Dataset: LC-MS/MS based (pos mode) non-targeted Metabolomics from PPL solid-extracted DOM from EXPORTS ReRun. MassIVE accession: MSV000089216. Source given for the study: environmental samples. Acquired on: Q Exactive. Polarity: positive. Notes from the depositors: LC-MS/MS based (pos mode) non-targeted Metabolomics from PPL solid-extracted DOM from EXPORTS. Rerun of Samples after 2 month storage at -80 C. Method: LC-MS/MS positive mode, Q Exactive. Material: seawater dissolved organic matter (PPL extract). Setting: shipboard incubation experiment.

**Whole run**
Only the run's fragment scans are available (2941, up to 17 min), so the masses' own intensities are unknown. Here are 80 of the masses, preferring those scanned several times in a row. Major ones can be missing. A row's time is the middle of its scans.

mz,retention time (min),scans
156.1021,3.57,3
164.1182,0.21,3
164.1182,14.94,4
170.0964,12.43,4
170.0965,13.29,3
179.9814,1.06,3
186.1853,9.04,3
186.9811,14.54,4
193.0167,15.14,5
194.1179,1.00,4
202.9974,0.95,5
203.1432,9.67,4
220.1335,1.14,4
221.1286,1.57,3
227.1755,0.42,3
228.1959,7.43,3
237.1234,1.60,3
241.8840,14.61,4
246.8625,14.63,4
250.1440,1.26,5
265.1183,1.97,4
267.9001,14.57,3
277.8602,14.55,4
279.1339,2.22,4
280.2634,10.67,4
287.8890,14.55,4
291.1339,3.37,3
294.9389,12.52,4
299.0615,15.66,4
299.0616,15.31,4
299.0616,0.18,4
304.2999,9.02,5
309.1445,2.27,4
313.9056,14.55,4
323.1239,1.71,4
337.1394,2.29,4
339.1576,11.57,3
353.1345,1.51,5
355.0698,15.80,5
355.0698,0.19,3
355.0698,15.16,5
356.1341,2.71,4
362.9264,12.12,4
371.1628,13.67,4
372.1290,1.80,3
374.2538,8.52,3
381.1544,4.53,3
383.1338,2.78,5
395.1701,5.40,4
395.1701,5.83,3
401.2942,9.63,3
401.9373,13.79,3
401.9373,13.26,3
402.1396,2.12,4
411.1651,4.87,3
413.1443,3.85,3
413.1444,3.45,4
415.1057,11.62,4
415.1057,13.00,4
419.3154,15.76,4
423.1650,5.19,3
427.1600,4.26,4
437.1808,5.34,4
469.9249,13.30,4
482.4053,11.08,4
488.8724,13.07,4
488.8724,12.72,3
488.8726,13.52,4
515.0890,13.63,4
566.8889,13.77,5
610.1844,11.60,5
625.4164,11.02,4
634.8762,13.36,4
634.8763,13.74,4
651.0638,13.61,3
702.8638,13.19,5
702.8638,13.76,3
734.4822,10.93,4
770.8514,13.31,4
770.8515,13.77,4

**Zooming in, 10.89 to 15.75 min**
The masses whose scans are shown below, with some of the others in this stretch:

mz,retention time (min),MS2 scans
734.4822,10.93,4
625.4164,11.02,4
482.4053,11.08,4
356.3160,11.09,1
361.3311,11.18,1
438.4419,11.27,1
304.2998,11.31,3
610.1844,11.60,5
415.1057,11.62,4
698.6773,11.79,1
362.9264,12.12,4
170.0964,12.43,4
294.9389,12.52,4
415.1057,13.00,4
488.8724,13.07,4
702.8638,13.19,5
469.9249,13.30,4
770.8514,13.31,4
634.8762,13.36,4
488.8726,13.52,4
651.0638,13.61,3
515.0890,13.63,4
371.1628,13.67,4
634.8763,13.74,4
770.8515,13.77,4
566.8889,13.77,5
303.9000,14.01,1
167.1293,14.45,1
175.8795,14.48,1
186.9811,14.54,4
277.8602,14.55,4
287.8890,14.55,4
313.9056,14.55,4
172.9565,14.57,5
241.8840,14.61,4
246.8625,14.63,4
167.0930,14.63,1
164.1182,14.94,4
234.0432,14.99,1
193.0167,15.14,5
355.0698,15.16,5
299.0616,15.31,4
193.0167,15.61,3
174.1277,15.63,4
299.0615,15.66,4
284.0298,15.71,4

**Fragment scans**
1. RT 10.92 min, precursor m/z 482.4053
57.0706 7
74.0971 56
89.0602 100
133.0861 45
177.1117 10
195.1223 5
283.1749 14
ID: Composition C25H56NO7+; not identified further. Confidence 0.95.
Peak assignments: 57.0706 C4H9+

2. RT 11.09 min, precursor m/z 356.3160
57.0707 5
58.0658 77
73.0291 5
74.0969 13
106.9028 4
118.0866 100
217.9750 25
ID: Ion C21H42NO3+, likely [M+H]+ of C21H41NO3; structure open. Confidence 0.72.
Peak assignments: 118.0866 C5H12NO2+; 74.0969 C4H12N+; 73.0291 C3H5O2+; 58.0658 C3H8N+; 57.0707 C4H9+

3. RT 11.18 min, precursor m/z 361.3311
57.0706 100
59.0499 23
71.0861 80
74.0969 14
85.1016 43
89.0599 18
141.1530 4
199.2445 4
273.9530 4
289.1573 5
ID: [M+H]+ of C21H44O4; a weak lead is 1-[1-(1-dodecoxypropan-2-yloxy)propan-2-yloxy]propan-2-ol, CCCCCCCCCCCCOCC(C)OCC(C)OCC(C)O or something close to it. Confidence 0.51.
Peak assignments: 85.1016 C6H13+; 71.0861 C5H11+; 59.0499 C3H7O+; 57.0706 C4H9+

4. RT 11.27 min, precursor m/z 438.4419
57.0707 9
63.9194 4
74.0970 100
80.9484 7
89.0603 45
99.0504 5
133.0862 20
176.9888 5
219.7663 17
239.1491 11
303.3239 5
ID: Low-mass fragments fit 133.0862 C6H13O3+, 89.0603 C4H9O2+, 74.0970 C4H12N+. Commonly read as 133.0862 (polyethylene glycol unit), 89.0603 (polyethylene glycol unit), though other structures fit.

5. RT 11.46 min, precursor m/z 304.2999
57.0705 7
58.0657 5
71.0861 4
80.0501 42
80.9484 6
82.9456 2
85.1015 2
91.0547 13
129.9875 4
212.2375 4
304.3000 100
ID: Composition C21H38N+; not identified further. Confidence 1.00.
Peak assignments: 304.3000 C21H38N+ precursor; 212.2375 C14H30N+ loss of C7H8; 91.0547 C7H7+; 85.1015 C6H13+; 80.0501 C5H6N+; 71.0861 C5H11+; 58.0657 C3H8N+; 57.0705 C4H9+

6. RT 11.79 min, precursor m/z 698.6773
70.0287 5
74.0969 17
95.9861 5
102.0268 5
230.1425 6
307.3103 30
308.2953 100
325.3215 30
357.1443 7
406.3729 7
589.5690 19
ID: Low-mass fragments fit 74.0969 C4H12N+, 70.0287 C3H4NO+.

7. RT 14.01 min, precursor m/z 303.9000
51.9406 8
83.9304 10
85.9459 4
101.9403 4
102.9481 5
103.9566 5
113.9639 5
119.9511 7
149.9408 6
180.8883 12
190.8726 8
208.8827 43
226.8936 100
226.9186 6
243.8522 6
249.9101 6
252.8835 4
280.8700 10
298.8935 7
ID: Reads as inorganic or metal-containing ion. Confidence 0.80.

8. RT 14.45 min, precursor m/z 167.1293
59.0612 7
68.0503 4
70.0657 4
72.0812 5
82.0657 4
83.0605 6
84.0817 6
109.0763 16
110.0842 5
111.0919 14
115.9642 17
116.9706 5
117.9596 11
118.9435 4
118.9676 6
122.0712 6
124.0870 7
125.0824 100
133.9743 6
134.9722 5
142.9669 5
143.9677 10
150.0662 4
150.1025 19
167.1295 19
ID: Composition C8H15N4+; not identified further. Confidence 0.97.
Peak assignments: 167.1295 C8H15N4+ precursor; 150.1025 C8H12N3+ loss of NH3; 125.0824 C5H9N4+ loss of C3H6; 124.0870 C6H10N3+ loss of C2H5N; 122.0712 C6H8N3+ loss of C2H7N; 111.0919 C6H11N2+ loss of C2H4N2; 109.0763 C6H9N2+ loss of C2H6N2; 84.0817 C5H10N+ loss of C3H5N3; 83.0605 C4H7N2+ loss of C4H8N2; 82.0657 C5H8N+ loss of C3H7N3; 72.0812 C4H10N+ loss of C4H5N3; 70.0657 C4H8N+ loss of C4H7N3; 68.0503 C4H6N+ loss of C4H9N3; 59.0612 C2H7N2+ loss of C6H8N2

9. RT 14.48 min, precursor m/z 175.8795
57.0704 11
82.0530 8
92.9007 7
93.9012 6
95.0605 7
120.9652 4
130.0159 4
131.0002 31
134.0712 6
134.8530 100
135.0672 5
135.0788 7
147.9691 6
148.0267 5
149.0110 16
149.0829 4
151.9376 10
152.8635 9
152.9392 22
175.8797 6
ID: Not annotated.

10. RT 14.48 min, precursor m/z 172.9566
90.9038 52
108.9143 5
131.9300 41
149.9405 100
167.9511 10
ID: Reads as inorganic or metal-containing ion. Confidence 0.80.

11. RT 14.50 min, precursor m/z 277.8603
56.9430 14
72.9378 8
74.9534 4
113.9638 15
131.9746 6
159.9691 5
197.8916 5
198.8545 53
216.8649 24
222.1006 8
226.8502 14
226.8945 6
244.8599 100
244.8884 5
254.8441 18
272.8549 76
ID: Reads as inorganic or metal-containing ion. Confidence 0.80.

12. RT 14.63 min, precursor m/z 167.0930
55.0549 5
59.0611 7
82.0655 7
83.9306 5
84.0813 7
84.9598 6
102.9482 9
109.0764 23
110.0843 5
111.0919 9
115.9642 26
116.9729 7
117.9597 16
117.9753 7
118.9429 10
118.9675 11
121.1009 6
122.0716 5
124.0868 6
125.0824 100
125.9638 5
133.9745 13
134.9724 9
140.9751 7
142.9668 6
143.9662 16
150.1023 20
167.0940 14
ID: Ion C7H11N4O+, likely [M+H]+ of C7H10N4O; structure open. This scan alone may not settle the call. Confidence 0.75.
Peak assignments: 167.0940 C7H11N4O+ precursor; 125.0824 C5H9N4+ loss of C2H2O; 124.0868 C6H10N3+ loss of HNCO; 122.0716 C6H8N3+ loss of CH3NO; 111.0919 C6H11N2+ loss of CN2O; 109.0764 C6H9N2+ loss of CH2N2O; 84.0813 C5H10N+ loss of C2HN3O; 82.0655 C5H8N+ loss of C2H3N3O; 59.0611 C2H7N2+ loss of C5H4N2O; 55.0549 C4H7+ loss of C3H4N4O

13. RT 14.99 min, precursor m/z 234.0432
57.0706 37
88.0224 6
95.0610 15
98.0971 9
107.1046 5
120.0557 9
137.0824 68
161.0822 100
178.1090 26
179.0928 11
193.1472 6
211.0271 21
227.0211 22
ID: Low-mass fragments fit 120.0557 C6H6N3+, 98.0971 C6H12N+, 95.0610 C5H7N2+.

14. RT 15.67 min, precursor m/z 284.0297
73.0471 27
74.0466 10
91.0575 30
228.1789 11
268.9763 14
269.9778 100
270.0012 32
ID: Reads as inorganic or metal-containing ion. This scan alone may not settle the call. Confidence 0.78.

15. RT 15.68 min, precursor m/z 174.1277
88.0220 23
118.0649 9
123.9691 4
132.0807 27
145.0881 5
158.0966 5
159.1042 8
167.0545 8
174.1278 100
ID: Likely 2,2,4-Trimethyl-1,2-dihydroquinoline, CC1=CC(C)(C)Nc2ccccc21 (C12H15N, [M+H]+). Confidence 0.71.
Possible structures for C12H15N [M+H]+ (probability): 2,2,4-Trimethyl-1,2-dihydroquinoline, CC1=CC(C)(C)Nc2ccccc21 0.71; not listed 0.29
Peak assignments: 174.1278 C12H16N+ precursor; 159.1042 C11H13N+•; 158.0966 C11H12N+ loss of CH4; 145.0881 C10H11N+•; 132.0807 C9H10N+ loss of C3H6; 118.0649 C8H8N+ loss of C4H8

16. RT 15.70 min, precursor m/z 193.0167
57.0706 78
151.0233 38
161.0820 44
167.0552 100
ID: Reads as siloxane background ion. This scan alone may not settle the call. Confidence 0.93.

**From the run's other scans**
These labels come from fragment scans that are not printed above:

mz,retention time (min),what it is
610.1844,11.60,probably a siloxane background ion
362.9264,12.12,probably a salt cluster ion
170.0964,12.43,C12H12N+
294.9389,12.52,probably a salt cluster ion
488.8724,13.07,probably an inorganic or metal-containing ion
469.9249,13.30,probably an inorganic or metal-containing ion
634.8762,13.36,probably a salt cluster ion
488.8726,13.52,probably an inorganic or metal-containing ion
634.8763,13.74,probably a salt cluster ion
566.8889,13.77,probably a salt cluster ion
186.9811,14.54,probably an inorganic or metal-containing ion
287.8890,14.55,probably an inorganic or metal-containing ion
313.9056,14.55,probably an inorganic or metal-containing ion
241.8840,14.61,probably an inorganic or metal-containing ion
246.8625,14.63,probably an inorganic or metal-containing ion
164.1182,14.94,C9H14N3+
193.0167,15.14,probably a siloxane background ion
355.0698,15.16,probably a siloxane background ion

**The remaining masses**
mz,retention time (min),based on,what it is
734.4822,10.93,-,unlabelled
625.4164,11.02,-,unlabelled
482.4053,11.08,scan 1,"C25H56NO7+, in a PEG-type series, so probably a contaminant"
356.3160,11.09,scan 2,probably C21H41NO3 [M+H]+
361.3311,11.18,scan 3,"tentatively 1-[1-(1-dodecoxypropan-2-yloxy)propan-2-yloxy]propan-2-ol or an isomer, C21H44O4 [M+H]+, usually a lab contaminant"
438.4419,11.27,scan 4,unlabelled
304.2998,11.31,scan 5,C21H38N+
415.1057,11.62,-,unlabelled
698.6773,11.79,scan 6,unlabelled
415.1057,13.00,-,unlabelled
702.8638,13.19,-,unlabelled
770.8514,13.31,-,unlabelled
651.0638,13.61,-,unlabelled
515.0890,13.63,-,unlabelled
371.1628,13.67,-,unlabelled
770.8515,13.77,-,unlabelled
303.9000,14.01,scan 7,probably an inorganic or metal-containing ion
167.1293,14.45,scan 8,C8H15N4+
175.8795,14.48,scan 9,unlabelled
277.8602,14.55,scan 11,probably an inorganic or metal-containing ion
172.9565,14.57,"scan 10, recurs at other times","probably an inorganic or metal-containing ion (perhaps background, or a peak's tail)"
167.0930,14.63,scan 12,probably C7H10N4O [M+H]+
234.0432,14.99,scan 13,unlabelled
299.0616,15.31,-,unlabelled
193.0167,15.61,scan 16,probably a siloxane background ion
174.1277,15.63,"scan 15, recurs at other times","likely 2,2,4-Trimethyl-1,2-dihydroquinoline, C12H15N [M+H]+, usually a lab contaminant (perhaps background, or a peak's tail)"
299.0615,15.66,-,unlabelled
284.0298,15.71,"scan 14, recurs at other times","probably an inorganic or metal-containing ion (perhaps background, or a peak's tail)"